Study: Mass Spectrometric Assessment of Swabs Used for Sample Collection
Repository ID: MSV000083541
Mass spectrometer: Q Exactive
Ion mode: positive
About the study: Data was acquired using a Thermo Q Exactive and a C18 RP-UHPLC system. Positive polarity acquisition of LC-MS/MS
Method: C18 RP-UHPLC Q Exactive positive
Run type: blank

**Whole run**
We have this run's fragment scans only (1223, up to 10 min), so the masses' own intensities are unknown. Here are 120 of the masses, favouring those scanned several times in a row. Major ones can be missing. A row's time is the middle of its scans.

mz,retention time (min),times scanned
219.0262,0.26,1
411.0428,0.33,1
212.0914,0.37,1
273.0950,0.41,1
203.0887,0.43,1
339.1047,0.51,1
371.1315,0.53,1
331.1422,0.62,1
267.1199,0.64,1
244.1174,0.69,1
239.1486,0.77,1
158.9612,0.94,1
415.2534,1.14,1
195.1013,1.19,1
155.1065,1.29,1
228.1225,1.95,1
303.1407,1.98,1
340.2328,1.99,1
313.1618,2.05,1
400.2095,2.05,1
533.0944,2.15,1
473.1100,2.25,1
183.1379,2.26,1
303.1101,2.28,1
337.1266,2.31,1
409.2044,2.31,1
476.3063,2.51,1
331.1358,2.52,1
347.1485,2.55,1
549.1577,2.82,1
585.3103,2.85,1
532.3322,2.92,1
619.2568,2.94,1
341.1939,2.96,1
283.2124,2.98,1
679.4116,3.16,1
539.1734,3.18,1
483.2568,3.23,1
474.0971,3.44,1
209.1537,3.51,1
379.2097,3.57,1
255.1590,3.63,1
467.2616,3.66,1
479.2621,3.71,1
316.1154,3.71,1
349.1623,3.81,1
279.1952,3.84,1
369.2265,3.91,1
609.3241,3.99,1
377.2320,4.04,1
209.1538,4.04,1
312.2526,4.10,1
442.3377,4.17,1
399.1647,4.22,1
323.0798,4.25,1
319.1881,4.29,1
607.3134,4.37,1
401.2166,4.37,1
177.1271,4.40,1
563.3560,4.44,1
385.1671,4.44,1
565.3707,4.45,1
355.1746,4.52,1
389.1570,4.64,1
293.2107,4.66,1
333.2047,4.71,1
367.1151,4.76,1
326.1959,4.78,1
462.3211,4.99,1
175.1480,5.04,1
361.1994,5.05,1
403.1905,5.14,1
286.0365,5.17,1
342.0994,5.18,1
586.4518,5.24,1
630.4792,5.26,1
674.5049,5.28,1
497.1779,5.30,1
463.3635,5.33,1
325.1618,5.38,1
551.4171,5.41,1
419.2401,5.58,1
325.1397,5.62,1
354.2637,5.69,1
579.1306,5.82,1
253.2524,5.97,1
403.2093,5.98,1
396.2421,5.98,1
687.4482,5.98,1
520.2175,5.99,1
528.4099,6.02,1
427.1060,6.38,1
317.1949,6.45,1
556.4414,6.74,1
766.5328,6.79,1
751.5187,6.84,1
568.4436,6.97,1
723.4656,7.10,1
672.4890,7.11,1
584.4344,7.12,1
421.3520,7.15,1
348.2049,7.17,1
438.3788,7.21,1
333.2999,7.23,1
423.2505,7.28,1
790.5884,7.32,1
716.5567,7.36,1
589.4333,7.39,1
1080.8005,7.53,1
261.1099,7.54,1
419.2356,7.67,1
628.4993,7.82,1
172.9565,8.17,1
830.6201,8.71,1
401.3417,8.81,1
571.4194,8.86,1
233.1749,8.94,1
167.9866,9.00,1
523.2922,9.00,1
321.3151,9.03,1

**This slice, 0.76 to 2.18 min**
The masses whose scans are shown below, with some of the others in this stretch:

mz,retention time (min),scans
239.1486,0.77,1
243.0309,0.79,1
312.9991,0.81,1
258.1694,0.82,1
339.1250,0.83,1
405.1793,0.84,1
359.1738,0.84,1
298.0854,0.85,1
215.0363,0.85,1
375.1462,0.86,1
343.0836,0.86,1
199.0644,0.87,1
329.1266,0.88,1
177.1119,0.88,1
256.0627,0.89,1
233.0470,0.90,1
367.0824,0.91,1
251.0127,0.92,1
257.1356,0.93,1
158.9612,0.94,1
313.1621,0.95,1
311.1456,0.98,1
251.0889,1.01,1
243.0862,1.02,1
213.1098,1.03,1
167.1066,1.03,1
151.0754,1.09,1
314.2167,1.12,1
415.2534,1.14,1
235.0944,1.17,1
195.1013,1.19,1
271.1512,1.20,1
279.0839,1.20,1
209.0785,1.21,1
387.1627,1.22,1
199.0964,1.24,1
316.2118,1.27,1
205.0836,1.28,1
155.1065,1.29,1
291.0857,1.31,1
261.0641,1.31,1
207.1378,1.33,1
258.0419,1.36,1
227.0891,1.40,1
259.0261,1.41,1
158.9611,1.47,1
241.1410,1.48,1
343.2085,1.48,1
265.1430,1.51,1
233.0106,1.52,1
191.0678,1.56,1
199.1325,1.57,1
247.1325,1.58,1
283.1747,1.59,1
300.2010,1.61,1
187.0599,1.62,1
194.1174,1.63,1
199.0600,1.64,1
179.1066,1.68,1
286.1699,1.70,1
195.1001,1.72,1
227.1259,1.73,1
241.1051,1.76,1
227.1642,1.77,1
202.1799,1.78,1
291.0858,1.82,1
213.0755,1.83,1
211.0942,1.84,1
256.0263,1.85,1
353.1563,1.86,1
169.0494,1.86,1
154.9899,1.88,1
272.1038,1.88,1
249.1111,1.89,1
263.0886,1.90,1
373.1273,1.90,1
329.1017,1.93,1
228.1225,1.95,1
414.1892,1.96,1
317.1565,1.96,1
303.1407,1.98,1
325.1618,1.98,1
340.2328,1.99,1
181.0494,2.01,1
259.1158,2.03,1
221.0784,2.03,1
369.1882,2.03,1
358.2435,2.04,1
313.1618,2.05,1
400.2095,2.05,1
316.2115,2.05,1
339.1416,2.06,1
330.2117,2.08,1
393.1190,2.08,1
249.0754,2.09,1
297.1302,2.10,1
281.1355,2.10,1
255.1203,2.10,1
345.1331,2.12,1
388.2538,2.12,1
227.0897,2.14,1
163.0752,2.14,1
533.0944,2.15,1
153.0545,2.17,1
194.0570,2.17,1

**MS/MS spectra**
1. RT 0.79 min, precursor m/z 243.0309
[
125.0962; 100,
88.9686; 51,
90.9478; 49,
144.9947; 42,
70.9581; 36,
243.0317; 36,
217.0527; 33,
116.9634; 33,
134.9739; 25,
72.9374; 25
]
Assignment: Likely iron adduct ion: FeC9H15O4+. Confidence 0.90.

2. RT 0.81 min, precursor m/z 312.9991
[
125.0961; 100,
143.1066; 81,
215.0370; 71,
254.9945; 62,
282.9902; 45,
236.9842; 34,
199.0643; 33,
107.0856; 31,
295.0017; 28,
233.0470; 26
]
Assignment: Likely metal adduct ion. Confidence 0.53.

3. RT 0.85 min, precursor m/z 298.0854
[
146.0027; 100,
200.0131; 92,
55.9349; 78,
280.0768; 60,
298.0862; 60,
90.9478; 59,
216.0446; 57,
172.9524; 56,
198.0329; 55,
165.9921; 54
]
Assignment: Likely iron adduct ion: FeC12H19N4Na+. Confidence 0.91.

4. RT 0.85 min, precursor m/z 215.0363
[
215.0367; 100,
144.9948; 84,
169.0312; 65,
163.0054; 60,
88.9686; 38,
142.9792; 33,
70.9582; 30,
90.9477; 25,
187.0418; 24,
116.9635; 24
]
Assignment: Likely iron adduct ion: FeC8H15O3+. Confidence 0.95.

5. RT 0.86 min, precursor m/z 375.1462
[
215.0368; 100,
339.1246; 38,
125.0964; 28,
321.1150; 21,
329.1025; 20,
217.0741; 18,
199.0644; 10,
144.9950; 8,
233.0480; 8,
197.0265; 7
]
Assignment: Mass differences fit 3 H2O to 321.1150. By mass alone: 125.0964 C8H13O+.

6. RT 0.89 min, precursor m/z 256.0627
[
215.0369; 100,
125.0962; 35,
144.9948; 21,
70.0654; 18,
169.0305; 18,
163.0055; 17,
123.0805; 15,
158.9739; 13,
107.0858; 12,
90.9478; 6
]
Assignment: Likely iron adduct ion: FeC10H18NO3+. Confidence 0.81.

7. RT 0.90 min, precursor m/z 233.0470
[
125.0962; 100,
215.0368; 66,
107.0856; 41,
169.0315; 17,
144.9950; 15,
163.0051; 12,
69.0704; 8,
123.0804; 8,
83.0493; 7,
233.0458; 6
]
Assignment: Likely iron adduct ion: FeC8H17O4+. Confidence 0.74.

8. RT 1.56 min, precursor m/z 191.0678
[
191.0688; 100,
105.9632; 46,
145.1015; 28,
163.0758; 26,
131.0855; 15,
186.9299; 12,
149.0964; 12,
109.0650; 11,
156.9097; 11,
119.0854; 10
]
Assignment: Best ion formula, uncertain: C9H12NaO3+.

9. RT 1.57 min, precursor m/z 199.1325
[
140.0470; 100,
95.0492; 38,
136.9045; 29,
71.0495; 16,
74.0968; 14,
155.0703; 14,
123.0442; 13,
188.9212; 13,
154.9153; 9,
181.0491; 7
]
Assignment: C11H19O3+; most likely C11H18O3 as [M+H]+. No structure assigned.

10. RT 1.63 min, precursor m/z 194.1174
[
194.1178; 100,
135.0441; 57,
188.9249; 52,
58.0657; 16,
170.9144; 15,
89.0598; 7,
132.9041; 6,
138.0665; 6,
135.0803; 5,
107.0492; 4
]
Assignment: [M]+ of C11H16NO2; a weak lead is (4-carboxyphenyl)methyl-trimethylazanium, C[N+](C)(C)Cc1ccc(C(=O)O)cc1 or something close to it. Confidence 0.51.
Peak formulas, by exact mass:
- 194.1178: C11H16NO2+ (precursor)
- 135.0803: C9H11O+ (loss of C2H5NO)
- 135.0441: C8H7O2+ (loss of C3H9N)
- 107.0492: C7H7O+ (loss of C4H9NO)
- 58.0657: C3H8N+
Possible structures for C11H16NO2 [M]+ (probability):
- 0.49 (4-carboxyphenyl)methyl-trimethylazanium, C[N+](C)(C)Cc1ccc(C(=O)O)cc1
- 0.03 (3-carboxyphenyl)methyl-trimethylazanium, C[N+](C)(C)Cc1cccc(C(=O)O)c1
- 0.48 not listed

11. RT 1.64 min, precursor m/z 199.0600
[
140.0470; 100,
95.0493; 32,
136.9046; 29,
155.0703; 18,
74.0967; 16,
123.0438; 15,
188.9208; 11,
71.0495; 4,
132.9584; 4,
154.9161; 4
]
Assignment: [M+H]+ of C9H10O5; a weak lead is Syringic acid, COc1cc(C(=O)O)cc(OC)c1O or something close to it. Confidence 0.64.
Peak formulas, by exact mass:
- 155.0703: C8H11O3+ (loss of CO2)
- 140.0470: C7H8O3+•
- 123.0438: C7H7O2+ (loss of C2H4O3)
- 95.0493: C6H7O+
- 71.0495: C4H7O+
Possible structures for C9H10O5 [M+H]+ (probability):
- 0.33 Syringic acid, COc1cc(C(=O)O)cc(OC)c1O
- 0.19 3-Hydroxy-4,5-dimethoxybenzoic acid, COc1cc(C(=O)O)cc(O)c1OC
- 0.48 not listed

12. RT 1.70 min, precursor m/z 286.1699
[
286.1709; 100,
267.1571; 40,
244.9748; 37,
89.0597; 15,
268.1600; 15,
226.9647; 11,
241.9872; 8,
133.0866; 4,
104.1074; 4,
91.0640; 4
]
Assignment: By mass alone: 104.1074 C5H14NO+.

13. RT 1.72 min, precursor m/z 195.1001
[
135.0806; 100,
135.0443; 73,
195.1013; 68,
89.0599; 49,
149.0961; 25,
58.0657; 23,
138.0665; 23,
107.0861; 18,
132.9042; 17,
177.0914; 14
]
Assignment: C11H15O3+; most likely C11H14O3 as [M+H]+. No structure assigned. Confidence 0.89.
Peak formulas, by exact mass:
- 195.1013: C11H15O3+ (precursor)
- 177.0914: C11H13O2+ (loss of H2O)
- 149.0961: C10H13O+ (loss of CH2O2)
- 135.0806: C9H11O+ (loss of C2H4O2)
- 135.0443: C8H7O2+ (loss of C3H8O)
- 107.0861: C8H11+ (loss of C3H4O3)

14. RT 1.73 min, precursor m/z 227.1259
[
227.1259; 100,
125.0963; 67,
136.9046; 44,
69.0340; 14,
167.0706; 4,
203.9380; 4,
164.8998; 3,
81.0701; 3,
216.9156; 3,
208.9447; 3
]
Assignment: Unassigned.

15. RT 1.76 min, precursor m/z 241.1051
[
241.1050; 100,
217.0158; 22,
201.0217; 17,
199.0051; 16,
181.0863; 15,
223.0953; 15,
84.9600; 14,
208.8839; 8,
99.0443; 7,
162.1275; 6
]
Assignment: Mass differences fit H2O to 223.0953. By mass alone: 99.0443 C5H7O2+.

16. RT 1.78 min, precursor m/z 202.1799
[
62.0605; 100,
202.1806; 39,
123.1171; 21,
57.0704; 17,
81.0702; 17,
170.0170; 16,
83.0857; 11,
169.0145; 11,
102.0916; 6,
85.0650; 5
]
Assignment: [M+H]+ of C11H23NO2, probably 4-Hydroxy-1-(2-hydroxyethyl)-2,2,6,6-tetramethylpiperidine, CC1(C)CC(O)CC(C)(C)N1CCO. Confidence 0.82.
Peak formulas, by exact mass:
- 202.1806: C11H24NO2+ (precursor)
- 123.1171: C9H15+
- 102.0916: C5H12NO+
- 85.0650: C5H9O+
- 83.0857: C6H11+
- 81.0702: C6H9+
- 62.0605: C2H8NO+
- 57.0704: C4H9+
Possible structures for C11H23NO2 [M+H]+ (probability):
- 0.82 4-Hydroxy-1-(2-hydroxyethyl)-2,2,6,6-tetramethylpiperidine, CC1(C)CC(O)CC(C)(C)N1CCO
- 0.18 not listed

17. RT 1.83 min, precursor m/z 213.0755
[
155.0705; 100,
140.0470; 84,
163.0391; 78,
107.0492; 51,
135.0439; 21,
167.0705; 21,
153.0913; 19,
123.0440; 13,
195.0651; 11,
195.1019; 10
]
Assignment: [M+H]+ of C10H12O5, probably Danielone, COc1cc(C(=O)CO)cc(OC)c1O. Confidence 0.74. Class: Organooxygen compounds.
Peak formulas, by exact mass:
- 195.0651: C10H11O4+ (loss of H2O)
- 167.0705: C9H11O3+ (loss of CH2O2)
- 163.0391: C9H7O3+
- 155.0705: C8H11O3+ (*c1cc(OC)c(O)c(OC)c1)
- 140.0470: C7H8O3+•
- 135.0439: C8H7O2+ methylenedioxybenzyl or methoxybenzoyl
- 123.0440: C7H7O2+ (loss of C3H6O3)
- 107.0492: C7H7O+
Possible structures for C10H12O5 [M+H]+ (probability):
- 0.74 Danielone, COc1cc(C(=O)CO)cc(OC)c1O
- 0.26 not listed

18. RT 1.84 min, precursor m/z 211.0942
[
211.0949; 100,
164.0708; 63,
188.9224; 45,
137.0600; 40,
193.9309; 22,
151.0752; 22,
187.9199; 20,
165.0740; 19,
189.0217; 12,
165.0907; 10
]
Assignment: By mass alone: 137.0600 C8H9O2+.

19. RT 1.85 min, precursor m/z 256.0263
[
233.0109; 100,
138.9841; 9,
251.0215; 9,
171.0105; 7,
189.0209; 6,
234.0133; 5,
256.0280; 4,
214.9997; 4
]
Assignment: Likely iron adduct ion: FeC9H14NO4+. Confidence 0.76.

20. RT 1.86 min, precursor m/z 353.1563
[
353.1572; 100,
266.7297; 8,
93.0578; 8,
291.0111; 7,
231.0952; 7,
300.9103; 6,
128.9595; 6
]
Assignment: Best ion formula, uncertain: C16H26NaO7+. A better scan would help confirm this.

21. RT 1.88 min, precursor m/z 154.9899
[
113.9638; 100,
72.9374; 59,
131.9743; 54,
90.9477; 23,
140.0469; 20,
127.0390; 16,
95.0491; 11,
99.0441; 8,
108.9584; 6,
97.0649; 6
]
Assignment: Likely inorganic or metal-containing ion. Confidence 0.80.

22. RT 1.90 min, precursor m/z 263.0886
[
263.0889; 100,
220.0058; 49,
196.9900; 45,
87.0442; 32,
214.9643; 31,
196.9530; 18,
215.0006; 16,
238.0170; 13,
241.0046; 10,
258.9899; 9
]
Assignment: Best ion formula, uncertain: C12H16NaO5+. Another ion of the same compound would help confirm this. Some main peaks are unassigned, so the spectrum may be mixed.

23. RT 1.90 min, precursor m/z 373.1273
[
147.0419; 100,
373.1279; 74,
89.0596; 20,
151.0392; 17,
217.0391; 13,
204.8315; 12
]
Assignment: Best ion formula, uncertain: C20H21O7+.

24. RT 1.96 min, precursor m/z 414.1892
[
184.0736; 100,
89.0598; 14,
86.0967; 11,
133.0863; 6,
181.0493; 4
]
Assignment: A weak lead: LPC 8:1;O2, C16H32NO9P, [M+H]+. Confidence 0.76.
Peak formulas, by exact mass:
- 184.0736: C5H15NO4P+
- 181.0493: C9H9O4+
- 133.0863: C6H13O3+
- 89.0598: C4H9O2+
- 86.0967: C5H12N+

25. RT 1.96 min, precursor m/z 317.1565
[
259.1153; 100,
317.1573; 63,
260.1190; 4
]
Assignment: Best ion formula, uncertain: C13H26NaO7+. Confidence 0.66.
Peak formulas, by exact mass:
- 317.1573: C13H26NaO7+ (precursor)
- 259.1153: C10H20NaO6+ (loss of C3H6O)

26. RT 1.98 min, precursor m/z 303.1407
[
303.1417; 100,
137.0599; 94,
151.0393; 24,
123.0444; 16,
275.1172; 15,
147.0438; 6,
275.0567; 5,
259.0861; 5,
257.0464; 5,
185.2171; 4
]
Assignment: Best ion formula, uncertain: C12H24NaO7+. Confidence 0.57.
Peak formulas, by exact mass:
- 303.1417: C12H24NaO7+ (precursor)
- 151.0393: C8H7O3+
- 147.0438: C9H7O2+
- 137.0599: C8H9O2+
- 123.0444: C7H7O2+

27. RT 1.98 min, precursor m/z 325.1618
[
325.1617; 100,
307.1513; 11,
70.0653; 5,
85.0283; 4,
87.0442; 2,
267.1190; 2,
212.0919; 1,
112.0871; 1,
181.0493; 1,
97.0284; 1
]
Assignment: Mass differences fit H2O to 307.1513. Candidate ion formulas, none certain: C13H21N6O4+ 0.86. If right, neutral C13H20N6O4, [M+H]+. Under C13H21N6O4+: assigned product ions: 307.1513 C13H19N6O3+, 212.0919 C10H14NO4+, 181.0493 C9H9O4+, 112.0871 C5H10N3+, 97.0284 C5H5O2+, 87.0442 C4H7O2+, 85.0283 C4H5O2+, 70.0653 C4H8N+.

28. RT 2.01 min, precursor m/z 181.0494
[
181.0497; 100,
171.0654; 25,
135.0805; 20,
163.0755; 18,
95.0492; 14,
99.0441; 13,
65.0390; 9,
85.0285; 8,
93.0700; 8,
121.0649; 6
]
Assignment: Ion formula C9H9O4+; adduct and structure open.

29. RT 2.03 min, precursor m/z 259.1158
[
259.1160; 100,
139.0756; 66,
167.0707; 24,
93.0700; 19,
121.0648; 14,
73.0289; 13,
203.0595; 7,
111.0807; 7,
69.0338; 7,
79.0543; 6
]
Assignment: By mass alone: 121.0648 C8H9O+, 93.0700 C7H9+, 79.0543 C6H7+, 73.0289 C3H5O2+, 69.0338 C4H5O+.

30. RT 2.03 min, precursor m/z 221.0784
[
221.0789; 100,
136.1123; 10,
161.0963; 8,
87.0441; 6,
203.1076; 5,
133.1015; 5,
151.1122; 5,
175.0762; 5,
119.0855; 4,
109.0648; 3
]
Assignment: C10H14NaO4+; most likely C10H14O4 as [M+Na]+. No structure assigned. Confidence 0.76.
Peak formulas, by exact mass:
- 221.0789: C10H14NaO4+ (precursor)
- 119.0855: C9H11+
- 109.0648: C7H9O+
- 87.0441: C4H7O2+

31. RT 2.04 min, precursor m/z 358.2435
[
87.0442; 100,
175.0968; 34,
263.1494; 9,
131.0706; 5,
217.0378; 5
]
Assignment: By mass alone: 131.0706 C6H11O3+, 87.0442 C4H7O2+.

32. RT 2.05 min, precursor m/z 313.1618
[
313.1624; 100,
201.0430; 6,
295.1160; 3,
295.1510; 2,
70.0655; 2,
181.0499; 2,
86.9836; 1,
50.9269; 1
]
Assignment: Mass differences fit H2O to 295.1510. By mass alone: 70.0655 C4H8N+. Possible markers: 70.0655 (proline immonium).

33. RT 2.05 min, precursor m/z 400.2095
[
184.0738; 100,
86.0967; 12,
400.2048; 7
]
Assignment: A weak lead: LPC 8:0;O, C16H34NO8P, [M+H]+. A better scan would help confirm this. Confidence 0.80.
Peak formulas, by exact mass:
- 184.0738: C5H15NO4P+
- 86.0967: C5H12N+

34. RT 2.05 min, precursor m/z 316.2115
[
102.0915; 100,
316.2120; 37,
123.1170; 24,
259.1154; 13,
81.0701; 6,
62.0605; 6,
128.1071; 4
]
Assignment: C16H30NO5+; most likely C16H29NO5 as [M+H]+. No structure assigned. Confidence 0.90. Class: Fatty Acyls.
Peak formulas, by exact mass:
- 316.2120: C16H30NO5+ (precursor)
- 128.1071: C7H14NO+
- 123.1170: C9H15+
- 102.0915: C5H12NO+
- 81.0701: C6H9+
- 62.0605: C2H8NO+
Possible structures for C16H29NO5 [M+H]+ (probability):
- 0.11 COC(=O)CCC(=O)OCCN1C(C)(C)CC(O)CC1(C)C
- 0.03 CC1(C)CC(OC(=O)CCCC(=O)O)CC(C)(C)N1CCO (in silico)
- 0.03 COC(=O)CCC(=O)OC1CC(C)(C)N(CCO)C(C)(C)C1 (in silico)
- 0.83 not listed

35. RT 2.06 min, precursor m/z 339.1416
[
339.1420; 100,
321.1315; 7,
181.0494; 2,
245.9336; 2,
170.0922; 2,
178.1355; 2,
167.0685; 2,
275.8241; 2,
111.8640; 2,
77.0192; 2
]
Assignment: Mass differences fit H2O to 321.1315. By mass alone: 170.0922 C7H12N3O2+.

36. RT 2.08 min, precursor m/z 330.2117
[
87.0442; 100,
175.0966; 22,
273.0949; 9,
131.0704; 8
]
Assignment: By mass alone: 131.0704 C6H11O3+, 87.0442 C4H7O2+.

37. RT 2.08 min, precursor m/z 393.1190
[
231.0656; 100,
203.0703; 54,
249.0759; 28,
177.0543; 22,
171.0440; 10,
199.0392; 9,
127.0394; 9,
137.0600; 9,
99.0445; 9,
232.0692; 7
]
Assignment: By mass alone: 137.0600 C8H9O2+, 127.0394 C6H7O3+, 99.0445 C5H7O2+.

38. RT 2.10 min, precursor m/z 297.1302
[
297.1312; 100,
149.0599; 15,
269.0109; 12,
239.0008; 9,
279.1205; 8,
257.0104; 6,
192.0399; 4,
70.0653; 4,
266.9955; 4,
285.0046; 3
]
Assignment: Mass differences fit H2O to 279.1205. By mass alone: 70.0653 C4H8N+. Possible markers: 70.0653 (proline immonium).

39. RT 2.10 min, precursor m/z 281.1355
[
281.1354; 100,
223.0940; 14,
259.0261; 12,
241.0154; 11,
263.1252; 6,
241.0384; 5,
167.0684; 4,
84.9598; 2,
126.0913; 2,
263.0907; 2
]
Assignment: Best ion formula, uncertain: C13H22NaO5+. Another ion of the same compound would help confirm this.

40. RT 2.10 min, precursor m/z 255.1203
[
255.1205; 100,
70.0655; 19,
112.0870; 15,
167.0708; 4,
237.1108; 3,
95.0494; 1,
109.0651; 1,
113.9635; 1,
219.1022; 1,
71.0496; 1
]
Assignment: Mass differences fit H2O to 237.1108. By mass alone: 112.0870 C5H10N3+, 70.0655 C4H8N+. Possible markers: 70.0655 (proline immonium).

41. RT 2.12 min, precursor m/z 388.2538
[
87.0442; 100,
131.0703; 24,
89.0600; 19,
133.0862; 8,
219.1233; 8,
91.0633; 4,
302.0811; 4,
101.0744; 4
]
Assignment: [M+NH4]+ of C16H34O9; best candidate, uncertain: Octaethylene glycol, OCCOCCOCCOCCOCCOCCOCCOCCO. Confidence 0.64.
Peak formulas, by exact mass:
- 133.0862: C6H13O3+
- 131.0703: C6H11O3+
- 89.0600: C4H9O2+
- 87.0442: C4H7O2+
Possible structures for C16H34O9 [M+NH4]+ (probability):
- 0.64 Octaethylene glycol, OCCOCCOCCOCCOCCOCCOCCOCCO
- 0.36 not listed

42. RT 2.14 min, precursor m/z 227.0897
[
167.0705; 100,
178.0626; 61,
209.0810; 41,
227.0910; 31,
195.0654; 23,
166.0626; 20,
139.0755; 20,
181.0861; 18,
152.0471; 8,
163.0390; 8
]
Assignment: Not annotated.

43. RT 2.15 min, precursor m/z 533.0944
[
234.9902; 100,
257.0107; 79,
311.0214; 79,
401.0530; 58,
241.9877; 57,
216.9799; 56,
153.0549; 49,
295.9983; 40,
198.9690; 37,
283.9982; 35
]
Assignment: Mass differences fit C5H8O4 to 401.0530. By mass alone: 153.0549 C8H9O3+. Candidate ion formulas, none certain: C21H25O14S+ 0.12.

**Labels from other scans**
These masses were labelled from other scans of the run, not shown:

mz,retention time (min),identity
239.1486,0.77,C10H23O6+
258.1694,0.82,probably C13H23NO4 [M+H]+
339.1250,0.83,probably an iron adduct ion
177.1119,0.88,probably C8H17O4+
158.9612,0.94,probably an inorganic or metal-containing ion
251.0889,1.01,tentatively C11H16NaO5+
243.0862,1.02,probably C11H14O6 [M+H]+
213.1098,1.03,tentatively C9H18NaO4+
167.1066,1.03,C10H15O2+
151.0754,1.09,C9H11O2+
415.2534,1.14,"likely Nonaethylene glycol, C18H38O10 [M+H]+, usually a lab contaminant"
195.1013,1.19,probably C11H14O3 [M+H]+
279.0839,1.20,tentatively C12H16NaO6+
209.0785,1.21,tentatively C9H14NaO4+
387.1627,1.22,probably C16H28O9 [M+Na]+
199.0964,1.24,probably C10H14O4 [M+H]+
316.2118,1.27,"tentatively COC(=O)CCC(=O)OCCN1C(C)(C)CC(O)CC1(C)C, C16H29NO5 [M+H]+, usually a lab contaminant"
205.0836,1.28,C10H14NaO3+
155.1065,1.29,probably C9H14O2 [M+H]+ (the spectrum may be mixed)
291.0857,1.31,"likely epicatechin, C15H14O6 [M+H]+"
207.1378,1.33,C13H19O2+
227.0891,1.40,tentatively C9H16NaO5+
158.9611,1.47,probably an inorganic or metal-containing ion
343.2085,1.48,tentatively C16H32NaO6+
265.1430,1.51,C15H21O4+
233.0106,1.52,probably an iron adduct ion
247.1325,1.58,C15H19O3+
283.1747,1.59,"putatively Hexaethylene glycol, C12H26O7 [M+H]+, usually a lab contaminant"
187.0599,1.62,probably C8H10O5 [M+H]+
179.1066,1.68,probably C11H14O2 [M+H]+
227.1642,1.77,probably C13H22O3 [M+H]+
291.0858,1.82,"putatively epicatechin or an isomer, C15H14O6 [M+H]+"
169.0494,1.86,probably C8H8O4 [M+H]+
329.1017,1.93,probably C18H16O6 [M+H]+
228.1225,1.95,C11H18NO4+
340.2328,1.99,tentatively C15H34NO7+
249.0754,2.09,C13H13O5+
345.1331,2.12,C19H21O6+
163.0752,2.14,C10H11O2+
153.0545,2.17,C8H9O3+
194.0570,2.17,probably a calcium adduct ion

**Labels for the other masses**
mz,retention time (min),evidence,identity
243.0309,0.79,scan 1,probably an iron adduct ion
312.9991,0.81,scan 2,probably a metal adduct ion
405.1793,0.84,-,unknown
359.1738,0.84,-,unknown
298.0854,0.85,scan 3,probably an iron adduct ion
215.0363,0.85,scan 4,probably an iron adduct ion
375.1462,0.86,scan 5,unknown
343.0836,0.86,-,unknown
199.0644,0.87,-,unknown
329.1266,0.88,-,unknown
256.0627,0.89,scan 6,probably an iron adduct ion
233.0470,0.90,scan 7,probably an iron adduct ion
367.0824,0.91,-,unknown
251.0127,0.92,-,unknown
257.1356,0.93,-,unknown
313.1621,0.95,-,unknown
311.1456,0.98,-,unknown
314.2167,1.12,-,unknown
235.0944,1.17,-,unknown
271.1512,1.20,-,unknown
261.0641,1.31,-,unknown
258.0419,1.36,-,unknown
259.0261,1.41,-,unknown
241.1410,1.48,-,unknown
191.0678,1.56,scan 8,tentatively C9H12NaO3+
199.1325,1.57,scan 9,probably C11H18O3 [M+H]+
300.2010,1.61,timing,"probably [M+NH4]+ of the molecule that gives 283.1747 (putatively Hexaethylene glycol), usually a lab contaminant"
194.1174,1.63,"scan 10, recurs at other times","tentatively (4-carboxyphenyl)methyl-trimethylazanium or an isomer, C11H16NO2 [M]+, usually a lab contaminant (perhaps background, or a peak's tail)"
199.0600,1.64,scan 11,"tentatively Syringic acid or an isomer, C9H10O5 [M+H]+"
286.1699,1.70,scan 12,unknown
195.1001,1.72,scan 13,probably C11H14O3 [M+H]+
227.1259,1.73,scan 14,unknown
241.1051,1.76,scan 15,unknown
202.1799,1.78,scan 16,"likely 4-Hydroxy-1-(2-hydroxyethyl)-2,2,6,6-tetramethylpiperidine, C11H23NO2 [M+H]+, usually a lab contaminant"
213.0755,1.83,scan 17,"likely Danielone, C10H12O5 [M+H]+"
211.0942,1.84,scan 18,unknown
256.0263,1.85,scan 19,probably an iron adduct ion
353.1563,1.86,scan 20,tentatively C16H26NaO7+
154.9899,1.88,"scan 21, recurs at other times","probably an inorganic or metal-containing ion (perhaps background, or a peak's tail)"
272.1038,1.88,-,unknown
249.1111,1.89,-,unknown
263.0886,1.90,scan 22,tentatively C12H16NaO5+ (the spectrum may be mixed)
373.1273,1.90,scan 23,tentatively C20H21O7+
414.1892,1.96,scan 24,"tentatively LPC 8:1;O2, C16H32NO9P [M+H]+"
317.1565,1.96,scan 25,tentatively C13H26NaO7+
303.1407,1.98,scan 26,tentatively C12H24NaO7+
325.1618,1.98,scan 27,unknown
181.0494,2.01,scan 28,probably C9H9O4+
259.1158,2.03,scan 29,unknown
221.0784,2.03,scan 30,probably C10H14O4 [M+Na]+
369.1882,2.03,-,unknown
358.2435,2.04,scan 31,unknown
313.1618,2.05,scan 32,unknown
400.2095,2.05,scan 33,"tentatively LPC 8:0;O, C16H34NO8P [M+H]+"
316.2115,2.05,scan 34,probably C16H29NO5 [M+H]+
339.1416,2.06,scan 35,unknown
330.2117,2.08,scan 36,unknown
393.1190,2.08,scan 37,unknown
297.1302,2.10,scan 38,unknown
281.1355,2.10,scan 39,tentatively C13H22NaO5+
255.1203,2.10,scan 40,unknown
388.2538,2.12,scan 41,"tentatively Octaethylene glycol, C16H34O9 [M+NH4]+, usually a lab contaminant"
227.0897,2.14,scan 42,unknown
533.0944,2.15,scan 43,unknown

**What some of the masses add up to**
- At 1.59 min, 2 masses probably come from one molecule, putatively Hexaethylene glycol (C12H26O7), usually a lab contaminant: 283.1747 [M+H]+ and 300.2010 [M+NH4]+.